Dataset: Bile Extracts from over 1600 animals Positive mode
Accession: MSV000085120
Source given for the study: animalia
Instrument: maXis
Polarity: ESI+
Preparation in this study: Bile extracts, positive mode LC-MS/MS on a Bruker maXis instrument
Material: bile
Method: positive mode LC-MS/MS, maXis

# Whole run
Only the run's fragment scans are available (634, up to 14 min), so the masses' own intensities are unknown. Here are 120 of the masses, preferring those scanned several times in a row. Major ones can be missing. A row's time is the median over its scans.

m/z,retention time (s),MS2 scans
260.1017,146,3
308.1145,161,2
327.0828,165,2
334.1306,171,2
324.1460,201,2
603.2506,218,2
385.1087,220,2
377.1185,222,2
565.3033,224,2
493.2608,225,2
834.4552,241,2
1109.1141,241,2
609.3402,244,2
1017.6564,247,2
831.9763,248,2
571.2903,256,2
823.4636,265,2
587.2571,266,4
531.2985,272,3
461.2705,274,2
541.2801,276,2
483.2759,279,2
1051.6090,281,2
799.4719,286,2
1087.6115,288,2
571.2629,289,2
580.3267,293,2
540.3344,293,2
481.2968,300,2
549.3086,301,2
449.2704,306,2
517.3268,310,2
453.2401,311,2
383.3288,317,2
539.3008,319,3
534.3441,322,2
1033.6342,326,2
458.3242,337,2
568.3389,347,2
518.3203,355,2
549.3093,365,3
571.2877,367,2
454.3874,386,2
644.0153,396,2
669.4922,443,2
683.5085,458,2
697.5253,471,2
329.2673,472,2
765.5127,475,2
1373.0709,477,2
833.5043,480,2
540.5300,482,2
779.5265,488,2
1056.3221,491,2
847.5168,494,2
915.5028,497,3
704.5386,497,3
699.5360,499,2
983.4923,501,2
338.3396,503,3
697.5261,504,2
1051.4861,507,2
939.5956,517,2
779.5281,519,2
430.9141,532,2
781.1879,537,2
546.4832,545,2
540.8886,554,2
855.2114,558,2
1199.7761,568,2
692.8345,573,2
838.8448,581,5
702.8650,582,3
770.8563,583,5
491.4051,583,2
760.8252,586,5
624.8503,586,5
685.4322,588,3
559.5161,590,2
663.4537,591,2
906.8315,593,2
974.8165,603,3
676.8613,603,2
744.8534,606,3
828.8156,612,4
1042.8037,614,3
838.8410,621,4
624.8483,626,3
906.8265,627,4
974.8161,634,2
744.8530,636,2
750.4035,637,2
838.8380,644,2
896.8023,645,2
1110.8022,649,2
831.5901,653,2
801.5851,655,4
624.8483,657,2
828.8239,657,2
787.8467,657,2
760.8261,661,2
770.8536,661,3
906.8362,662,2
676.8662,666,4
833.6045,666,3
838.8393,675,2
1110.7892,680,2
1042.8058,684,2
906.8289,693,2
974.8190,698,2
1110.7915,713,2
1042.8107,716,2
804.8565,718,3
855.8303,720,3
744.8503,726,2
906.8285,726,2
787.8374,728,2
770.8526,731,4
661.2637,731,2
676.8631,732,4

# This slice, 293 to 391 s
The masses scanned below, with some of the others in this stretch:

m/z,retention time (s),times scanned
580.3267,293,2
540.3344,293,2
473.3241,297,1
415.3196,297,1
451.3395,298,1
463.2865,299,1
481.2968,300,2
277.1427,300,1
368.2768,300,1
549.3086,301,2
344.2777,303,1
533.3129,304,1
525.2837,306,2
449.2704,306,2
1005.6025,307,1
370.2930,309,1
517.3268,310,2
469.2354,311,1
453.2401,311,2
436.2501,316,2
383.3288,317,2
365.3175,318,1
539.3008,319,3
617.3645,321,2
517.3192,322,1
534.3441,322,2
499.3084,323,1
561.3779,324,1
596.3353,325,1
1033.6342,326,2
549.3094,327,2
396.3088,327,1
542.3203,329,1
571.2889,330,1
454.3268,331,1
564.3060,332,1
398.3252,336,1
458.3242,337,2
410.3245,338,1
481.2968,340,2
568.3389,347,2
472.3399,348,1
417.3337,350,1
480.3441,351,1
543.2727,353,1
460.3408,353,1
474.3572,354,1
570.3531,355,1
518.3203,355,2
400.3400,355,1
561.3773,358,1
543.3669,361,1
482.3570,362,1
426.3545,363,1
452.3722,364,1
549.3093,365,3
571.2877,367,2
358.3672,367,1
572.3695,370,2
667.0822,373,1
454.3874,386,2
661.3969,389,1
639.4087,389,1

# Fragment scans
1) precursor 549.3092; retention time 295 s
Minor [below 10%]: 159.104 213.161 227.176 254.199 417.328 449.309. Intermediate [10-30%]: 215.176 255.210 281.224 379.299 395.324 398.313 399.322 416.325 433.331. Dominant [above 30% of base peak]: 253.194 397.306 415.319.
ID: Ion formula C27H49O9S+; adduct and structure open. This scan alone may not settle the call. Some main peaks are unassigned, so the spectrum may be mixed.

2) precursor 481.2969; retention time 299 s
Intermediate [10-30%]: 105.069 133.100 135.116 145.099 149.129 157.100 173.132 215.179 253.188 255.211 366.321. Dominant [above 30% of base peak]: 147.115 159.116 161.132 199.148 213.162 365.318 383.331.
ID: Likely formula C27H48O7S ([M+H-2H2O]+, ion C27H45O5S+). Confidence 0.80. Likely class: Steroids and steroid derivatives.
Peaks: m/z 105.069 C8H9+; m/z 133.100 C10H13+; m/z 135.116 C10H15+; m/z 145.099 C11H13+; m/z 147.115 C11H15+; m/z 157.100 C12H13+; m/z 159.116 C12H15+; m/z 161.132 C12H17+; m/z 173.132 C13H17+; m/z 199.148 C15H19+; m/z 213.162 C16H21+; m/z 215.179 C16H23+; m/z 255.211 C19H27+; m/z 383.331 C27H43O+ loss of H2O4S

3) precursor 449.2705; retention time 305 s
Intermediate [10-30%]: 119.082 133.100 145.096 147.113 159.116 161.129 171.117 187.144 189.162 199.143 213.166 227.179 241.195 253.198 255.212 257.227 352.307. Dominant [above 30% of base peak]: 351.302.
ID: Best ion formula, uncertain: C26H41O4S+. Confidence 0.50.
Peaks: m/z 133.100 C10H13+; m/z 159.116 C12H15+; m/z 171.117 C13H15+; m/z 189.162 C14H21+; m/z 213.166 C13H25S+; m/z 227.179 C17H23+; m/z 241.195 C18H25+; m/z 253.198 C16H29S+; m/z 351.302 C26H39+ loss of H2O4S

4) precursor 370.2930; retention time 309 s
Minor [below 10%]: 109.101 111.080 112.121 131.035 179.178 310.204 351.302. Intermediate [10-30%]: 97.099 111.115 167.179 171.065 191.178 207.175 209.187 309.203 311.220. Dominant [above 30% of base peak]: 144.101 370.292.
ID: Ion formula C21H40NO4+; adduct and structure open. Confidence 1.00. Likely class: Fatty Acyls.
Peaks: m/z 97.099 C7H13+; m/z 109.101 C8H13+; m/z 111.080 C7H11O+; m/z 131.035 C5H7O4+; m/z 144.101 C7H14NO2+; m/z 167.179 C12H23+; m/z 171.065 C8H11O4+; m/z 179.178 C13H23+; m/z 191.178 C14H23+; m/z 207.175 C14H23O+; m/z 311.220 C18H31O4+ loss of C3H9N; m/z 370.292 C21H40NO4+ precursor

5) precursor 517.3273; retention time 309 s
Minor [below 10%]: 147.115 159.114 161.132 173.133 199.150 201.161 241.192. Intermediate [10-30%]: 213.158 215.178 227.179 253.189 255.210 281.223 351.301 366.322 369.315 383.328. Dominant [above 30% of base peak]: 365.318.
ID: Likely formula C27H49O7P ([M+H]+, ion C27H50O7P+). Confidence 0.73. Likely class: Steroids and steroid derivatives.
Peaks: m/z 147.115 C11H15+; m/z 161.132 C12H17+; m/z 173.133 C13H17+; m/z 199.150 C15H19+; m/z 215.178 C16H23+; m/z 227.179 C17H23+; m/z 255.210 C19H27+; m/z 281.223 C14H34O3P+; m/z 365.318 C20H46O3P+; m/z 369.315 C26H41O+

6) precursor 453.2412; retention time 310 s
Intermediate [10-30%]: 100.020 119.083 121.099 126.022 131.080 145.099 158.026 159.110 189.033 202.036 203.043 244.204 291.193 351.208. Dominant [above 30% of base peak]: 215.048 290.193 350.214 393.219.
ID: Best ion formula, uncertain: C26H38KO4+. Another ion of the same compound would help confirm this. Some main peaks are unassigned, so the spectrum may be mixed.

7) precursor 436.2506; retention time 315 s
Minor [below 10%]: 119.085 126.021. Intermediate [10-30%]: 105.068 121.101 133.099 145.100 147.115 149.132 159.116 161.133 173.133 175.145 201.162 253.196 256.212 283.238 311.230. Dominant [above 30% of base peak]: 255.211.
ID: Fragments with one fitting formula: 173.133 C13H17+, 161.133 C12H17+, 121.101 C9H13+. No confident formula. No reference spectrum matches.

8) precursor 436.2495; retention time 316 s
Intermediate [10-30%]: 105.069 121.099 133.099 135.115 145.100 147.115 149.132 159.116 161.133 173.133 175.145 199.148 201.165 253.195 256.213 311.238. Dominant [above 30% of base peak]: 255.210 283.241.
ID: Fragments with one fitting formula: 173.133 C13H17+, 161.133 C12H17+. No confident formula. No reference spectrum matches.

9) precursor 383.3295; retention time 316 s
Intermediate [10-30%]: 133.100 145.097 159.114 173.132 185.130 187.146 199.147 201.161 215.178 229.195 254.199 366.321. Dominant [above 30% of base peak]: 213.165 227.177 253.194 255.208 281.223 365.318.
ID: Likely formula C27H46O3 ([M+H-2H2O]+, ion C27H43O+). Confidence 0.78. Likely class: Steroids and steroid derivatives.
Peaks: m/z 133.100 C10H13+; m/z 173.132 C13H17+; m/z 187.146 C14H19+; m/z 199.147 C15H19+; m/z 213.165 C16H21+; m/z 215.178 C16H23+; m/z 227.177 C17H23+; m/z 229.195 C17H25+; m/z 253.194 C19H25+; m/z 281.223 C21H29+; m/z 365.318 C27H41+ loss of H2O
Structure candidates for C27H46O3 [M+H-2H2O]+, most likely first: CC(C)=CCCC(C)C1CCC2C3C(O)CC4CC(O)CCC4(C)C3CC(O)C12C 11%; something else 89%

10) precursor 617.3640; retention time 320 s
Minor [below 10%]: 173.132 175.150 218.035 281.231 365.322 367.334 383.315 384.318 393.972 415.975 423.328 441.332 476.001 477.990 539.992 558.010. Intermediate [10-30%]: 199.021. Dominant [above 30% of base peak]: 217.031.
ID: Likely formula C33H54O9 ([M+Na]+, ion C33H54NaO9+). Confidence 0.93. Likely class: Steroids and steroid derivatives.
Peaks: m/z 199.021 C6H8NaO6+; m/z 217.031 C6H10NaO7+; m/z 365.322 C27H41+

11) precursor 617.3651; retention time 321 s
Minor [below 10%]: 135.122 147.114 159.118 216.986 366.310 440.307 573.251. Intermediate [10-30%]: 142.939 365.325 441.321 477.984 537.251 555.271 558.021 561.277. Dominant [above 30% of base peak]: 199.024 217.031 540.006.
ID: Best ion formula, uncertain: C33H54NaO9+. Confidence 0.53.
Peaks: m/z 159.118 C12H15+; m/z 199.024 C8H7O6+; m/z 217.031 C6H10NaO7+

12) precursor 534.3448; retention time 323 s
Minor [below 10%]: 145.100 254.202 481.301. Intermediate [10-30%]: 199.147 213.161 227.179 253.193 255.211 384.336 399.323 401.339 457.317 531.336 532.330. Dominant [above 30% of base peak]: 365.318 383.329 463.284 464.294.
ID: Best ion formula, uncertain: C27H52NO7S+.

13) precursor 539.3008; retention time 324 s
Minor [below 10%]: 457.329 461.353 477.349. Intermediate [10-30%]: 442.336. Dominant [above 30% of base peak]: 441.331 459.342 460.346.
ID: Likely formula C27H48O7S ([M+Na]+, ion C27H48NaO7S+). Confidence 0.91. Likely class: Steroids and steroid derivatives. This scan alone may not settle the call.
Peaks: m/z 441.331 C27H46NaO3+ loss of H2O4S; m/z 459.342 C27H48NaO4+ loss of SO3
Structure candidates for C27H48O7S [M+Na]+, most likely first: CC(CO)CCCC(C)C1CCC2C3C(O)CC4C(O)C(OS(=O)(=O)O)CCC4(C)C3CCC12C 6%; CC(C)C(CCC(C)C1CC(O)C2C3CC(O)C4CC(O)CCC4(C)C3CCC12C)OS(=O)(=O)O 6%; something else 88%

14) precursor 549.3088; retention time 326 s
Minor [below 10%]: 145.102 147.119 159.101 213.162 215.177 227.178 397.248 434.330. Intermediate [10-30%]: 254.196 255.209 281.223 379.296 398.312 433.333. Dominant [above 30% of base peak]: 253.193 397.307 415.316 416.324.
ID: Ion formula C27H49O9S+; adduct and structure open. Another ion of the same compound would help confirm this. Some main peaks are unassigned, so the spectrum may be mixed.

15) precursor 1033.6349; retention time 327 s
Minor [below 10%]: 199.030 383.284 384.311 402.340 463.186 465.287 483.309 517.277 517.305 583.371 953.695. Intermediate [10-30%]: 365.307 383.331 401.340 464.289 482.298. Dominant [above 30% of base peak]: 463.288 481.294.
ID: Best ion formula, uncertain: C54H97O14S2+. Confidence 0.83. Likely class: Steroids and steroid derivatives.
Peaks: m/z 365.307 C23H41O3+; m/z 401.340 C27H45O2+; m/z 953.695 C54H97O13+ loss of OS2

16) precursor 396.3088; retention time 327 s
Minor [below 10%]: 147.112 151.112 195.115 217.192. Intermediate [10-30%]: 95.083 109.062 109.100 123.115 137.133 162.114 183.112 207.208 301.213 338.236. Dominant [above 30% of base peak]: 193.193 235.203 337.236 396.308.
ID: Ion formula C23H42NO4+; adduct and structure open. Confidence 0.99. Likely class: Fatty Acyls.
Peaks: m/z 109.100 C8H13+; m/z 137.133 C10H17+; m/z 151.112 C10H15O+; m/z 193.193 C14H25+; m/z 195.115 C15H15+; m/z 301.213 C20H29O2+; m/z 337.236 C20H33O4+ loss of C3H9N; m/z 396.308 C23H42NO4+ precursor

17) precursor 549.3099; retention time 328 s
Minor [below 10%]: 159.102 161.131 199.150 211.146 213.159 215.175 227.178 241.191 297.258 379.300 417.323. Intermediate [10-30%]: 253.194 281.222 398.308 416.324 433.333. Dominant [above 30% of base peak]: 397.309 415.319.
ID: Likely formula C27H48O9S ([M+H]+, ion C27H49O9S+). Some main peaks are unassigned, so the spectrum may be mixed.

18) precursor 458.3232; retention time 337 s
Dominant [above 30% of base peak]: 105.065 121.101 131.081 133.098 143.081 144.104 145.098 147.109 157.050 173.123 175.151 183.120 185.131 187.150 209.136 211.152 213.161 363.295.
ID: Ion formula C28H44NO4+; adduct and structure open. This scan alone may not settle the call.

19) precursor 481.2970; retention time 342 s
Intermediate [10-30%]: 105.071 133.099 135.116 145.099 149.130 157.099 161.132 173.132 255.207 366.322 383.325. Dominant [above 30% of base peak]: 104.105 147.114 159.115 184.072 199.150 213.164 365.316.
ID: No confident formula. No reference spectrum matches.

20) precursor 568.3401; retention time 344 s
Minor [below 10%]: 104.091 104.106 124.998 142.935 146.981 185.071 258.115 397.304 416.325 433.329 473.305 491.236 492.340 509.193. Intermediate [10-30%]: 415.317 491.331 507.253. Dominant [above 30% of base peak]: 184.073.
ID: Tentatively the lipid LPC 22:6 (C30H50NO7P, [M+H]+). Confidence 0.51.
Peaks: m/z 104.106 C5H14NO+; m/z 124.998 C2H6O4P+; m/z 184.073 C5H15NO4P+; m/z 415.317 C27H43O3+; m/z 491.331 C29H48O4P+ loss of CH3NO3

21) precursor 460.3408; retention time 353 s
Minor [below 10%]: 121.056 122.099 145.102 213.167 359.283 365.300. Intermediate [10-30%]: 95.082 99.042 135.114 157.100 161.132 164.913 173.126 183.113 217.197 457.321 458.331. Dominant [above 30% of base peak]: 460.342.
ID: Best ion formula, uncertain: C26H47NNaO4+. Another ion of the same compound would help confirm this.

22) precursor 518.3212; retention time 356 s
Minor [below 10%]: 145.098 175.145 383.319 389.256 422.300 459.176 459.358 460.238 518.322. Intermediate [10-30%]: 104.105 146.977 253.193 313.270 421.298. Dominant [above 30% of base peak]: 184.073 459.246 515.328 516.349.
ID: Ion formula C24H50NNaO7P+; adduct and structure open. Confidence 0.98. Likely class: Glycerophospholipids. This scan alone may not settle the call.
Peaks: m/z 459.246 C21H41NaO7P+ loss of C3H9N; m/z 518.322 C24H50NNaO7P+ precursor

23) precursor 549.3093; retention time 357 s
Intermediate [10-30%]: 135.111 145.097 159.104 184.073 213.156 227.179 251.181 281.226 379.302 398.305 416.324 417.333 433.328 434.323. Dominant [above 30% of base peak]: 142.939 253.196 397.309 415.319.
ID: Likely formula C27H48O9S ([M+H]+, ion C27H49O9S+). Some main peaks are unassigned, so the spectrum may be mixed.

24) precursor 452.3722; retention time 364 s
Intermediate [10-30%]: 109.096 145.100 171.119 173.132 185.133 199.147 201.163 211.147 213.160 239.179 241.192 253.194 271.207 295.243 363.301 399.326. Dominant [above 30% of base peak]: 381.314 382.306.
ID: Ion formula C27H50NO4+; adduct and structure open. Confidence 0.91. Likely class: Steroids and steroid derivatives.
Peaks: m/z 145.100 C11H13+; m/z 173.132 C13H17+; m/z 185.133 C14H17+; m/z 199.147 C15H19+; m/z 201.163 C15H21+; m/z 211.147 C16H19+; m/z 239.179 C18H23+; m/z 363.301 C27H39+; m/z 381.314 C27H41O+; m/z 399.326 C27H43O2+ loss of 2 H2O + NH3

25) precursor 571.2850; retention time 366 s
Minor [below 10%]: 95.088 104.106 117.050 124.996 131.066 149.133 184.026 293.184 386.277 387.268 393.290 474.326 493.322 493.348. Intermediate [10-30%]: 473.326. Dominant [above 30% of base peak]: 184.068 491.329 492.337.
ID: Comes out with scan 23, and together they fit one molecule, C27H48O9S, as [M+H]+ there and [M+Na]+ here. That would make the ion C27H48NaO9S+.
Peaks: m/z 149.133 C11H17+; m/z 473.326 C27H46NaO5+ loss of H2O4S; m/z 491.329 C27H48NaO6+ loss of SO3
Structure candidates for C27H48O9S [M+Na]+, most likely first: 5beta-scymnol sulfate, CC(CCC(O)C(CO)COS(=O)(=O)O)C1CCC2C3C(O)CC4CC(O)CCC4(C)C3CC(O)C12C 18%; something else 82%

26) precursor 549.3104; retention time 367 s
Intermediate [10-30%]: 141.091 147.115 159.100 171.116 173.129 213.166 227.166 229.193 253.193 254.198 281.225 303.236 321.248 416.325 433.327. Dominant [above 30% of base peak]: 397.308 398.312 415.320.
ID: Likely formula C27H48O9S ([M+H]+, ion C27H49O9S+). Confidence 0.72. Likely class: Steroids and steroid derivatives.
Peaks: m/z 141.091 C8H13O2+; m/z 159.100 C8H15O3+; m/z 171.116 C13H15+; m/z 213.166 C13H25S+; m/z 227.166 C13H23O3+; m/z 229.193 C17H25+; m/z 253.193 C19H25+; m/z 281.225 C21H29+; m/z 303.236 C17H35O2S+; m/z 321.248 C17H37O3S+; m/z 415.320 C24H47O3S+
Structure candidates for C27H48O9S [M+H]+, most likely first: 5beta-scymnol sulfate, CC(CCC(O)C(CO)COS(=O)(=O)O)C1CCC2C3C(O)CC4CC(O)CCC4(C)C3CC(O)C12C 22%; CC(CO)C(CCC(C)C1CCC2C3C(O)CC4CC(O)C(O)CC4(C)C3CC(O)C12C)OS(=O)(=O)O 8%; CC(CCCC(C)C1C(O)C(O)C2C1(C)CCC1C3(C)CCC(O)CC3CC(O)C12O)COS(=O)(=O)O 5%; something else 65%

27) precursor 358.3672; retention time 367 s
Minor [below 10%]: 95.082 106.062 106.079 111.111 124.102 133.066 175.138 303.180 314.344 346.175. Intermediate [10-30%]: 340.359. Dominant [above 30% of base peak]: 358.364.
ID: Best ion formula, uncertain: C22H48NO2+.

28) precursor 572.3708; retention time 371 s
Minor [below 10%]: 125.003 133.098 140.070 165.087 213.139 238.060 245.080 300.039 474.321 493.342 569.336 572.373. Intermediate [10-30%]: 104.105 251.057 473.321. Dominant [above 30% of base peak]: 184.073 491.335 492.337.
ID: Likely formula C30H54NO7P ([M+H]+, ion C30H55NO7P+). This scan alone may not settle the call. Confidence 0.73.
Peaks: m/z 140.070 C7H10NO2+; m/z 184.073 C5H15NO4P+; m/z 572.373 C30H55NO7P+ precursor

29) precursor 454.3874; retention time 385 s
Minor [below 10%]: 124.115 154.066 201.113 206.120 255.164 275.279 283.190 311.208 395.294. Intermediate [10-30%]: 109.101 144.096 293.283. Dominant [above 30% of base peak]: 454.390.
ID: Ion formula C27H52NO4+; adduct and structure open. This scan alone may not settle the call.

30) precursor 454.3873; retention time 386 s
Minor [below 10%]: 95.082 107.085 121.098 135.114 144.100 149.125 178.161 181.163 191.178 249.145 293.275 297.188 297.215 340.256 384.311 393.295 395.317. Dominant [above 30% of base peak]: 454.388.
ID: Ion formula C27H52NO4+; adduct and structure open. This scan alone may not settle the call.

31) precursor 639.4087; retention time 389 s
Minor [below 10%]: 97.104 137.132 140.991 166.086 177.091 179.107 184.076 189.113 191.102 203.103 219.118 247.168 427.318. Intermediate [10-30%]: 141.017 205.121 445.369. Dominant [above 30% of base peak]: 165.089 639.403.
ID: Best ion formula, uncertain: C35H59O10+. Some main peaks are unassigned, so the spectrum may be mixed.

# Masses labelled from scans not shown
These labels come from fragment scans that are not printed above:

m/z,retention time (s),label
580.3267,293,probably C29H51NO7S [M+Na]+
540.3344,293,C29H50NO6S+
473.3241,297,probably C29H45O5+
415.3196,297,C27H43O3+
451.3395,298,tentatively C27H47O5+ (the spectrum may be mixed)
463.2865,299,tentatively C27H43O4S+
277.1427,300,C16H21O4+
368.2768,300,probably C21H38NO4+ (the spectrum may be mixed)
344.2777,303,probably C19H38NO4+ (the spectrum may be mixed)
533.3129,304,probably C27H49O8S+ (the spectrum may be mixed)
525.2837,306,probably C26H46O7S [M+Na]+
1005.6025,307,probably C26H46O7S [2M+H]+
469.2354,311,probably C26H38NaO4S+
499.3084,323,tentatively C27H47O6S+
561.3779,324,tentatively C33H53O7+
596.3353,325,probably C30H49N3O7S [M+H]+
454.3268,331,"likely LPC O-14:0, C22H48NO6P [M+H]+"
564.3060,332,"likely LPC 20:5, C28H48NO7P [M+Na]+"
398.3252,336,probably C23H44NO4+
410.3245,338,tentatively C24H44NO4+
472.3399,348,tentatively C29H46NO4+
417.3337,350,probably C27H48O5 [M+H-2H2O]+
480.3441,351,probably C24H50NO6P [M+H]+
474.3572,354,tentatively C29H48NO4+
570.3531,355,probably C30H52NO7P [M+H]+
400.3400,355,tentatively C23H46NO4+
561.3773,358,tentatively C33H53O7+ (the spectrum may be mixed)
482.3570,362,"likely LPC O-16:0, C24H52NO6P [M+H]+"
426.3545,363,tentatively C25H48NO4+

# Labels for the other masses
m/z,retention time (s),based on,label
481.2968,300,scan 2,probably C27H48O7S [M+H-2H2O]+
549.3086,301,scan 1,probably C27H49O9S+ (the spectrum may be mixed)
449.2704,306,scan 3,tentatively C26H41O4S+
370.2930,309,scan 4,C21H40NO4+
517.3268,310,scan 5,probably C27H49O7P [M+H]+
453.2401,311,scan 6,tentatively C26H38KO4+ (the spectrum may be mixed)
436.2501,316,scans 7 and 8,not assigned
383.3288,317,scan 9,probably C27H46O3 [M+H-2H2O]+
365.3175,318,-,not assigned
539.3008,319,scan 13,probably C27H48O7S [M+Na]+
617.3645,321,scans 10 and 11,probably C33H54O9 [M+Na]+
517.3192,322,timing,probably [M+H]+ of the molecule that gives 539.3008 (C27H48O7S)
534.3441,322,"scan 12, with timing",probably [M+NH4]+ of the molecule that gives 539.3008 (C27H48O7S)
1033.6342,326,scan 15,tentatively C54H97O14S2+
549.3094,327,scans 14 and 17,probably C27H48O9S [M+H]+ (the spectrum may be mixed)
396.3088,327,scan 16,C23H42NO4+
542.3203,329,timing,probably [M+H]+ of the molecule that gives 564.3060 (likely LPC 20:5)
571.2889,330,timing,probably [M+Na]+ of the molecule that gives 549.3094 (C27H48O9S)
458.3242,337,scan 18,probably C28H44NO4+
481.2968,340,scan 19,not assigned
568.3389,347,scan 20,"tentatively LPC 22:6, C30H50NO7P [M+H]+"
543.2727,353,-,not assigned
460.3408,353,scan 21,tentatively C26H47NNaO4+
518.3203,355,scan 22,probably C24H50NNaO7P+
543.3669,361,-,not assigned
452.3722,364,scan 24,C27H50NO4+
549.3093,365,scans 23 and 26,probably C27H48O9S [M+H]+ (the spectrum may be mixed)
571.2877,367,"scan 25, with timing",probably [M+Na]+ of the molecule that gives 549.3093 (C27H48O9S)
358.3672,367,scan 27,tentatively C22H48NO2+
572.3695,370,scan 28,probably C30H54NO7P [M+H]+
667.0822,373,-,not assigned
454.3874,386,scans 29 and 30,probably C27H52NO4+
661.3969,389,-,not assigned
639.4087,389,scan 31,tentatively C35H59O10+ (the spectrum may be mixed)

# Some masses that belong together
- At 319 s, 3 masses probably come from one molecule, C27H48O7S: 539.3008 [M+Na]+, 517.3192 [M+H]+ and 534.3441 [M+NH4]+.
- At 327 s, 2 masses probably come from one molecule, C27H48O9S: 549.3094 [M+H]+ and 571.2889 [M+Na]+.
- At 332 s, 2 masses probably come from one molecule, likely LPC 20:5 (C28H48NO7P): 564.3060 [M+Na]+ and 542.3203 [M+H]+.
- At 365 s, 2 masses probably come from one molecule, C27H48O9S: 549.3093 [M+H]+ and 571.2877 [M+Na]+.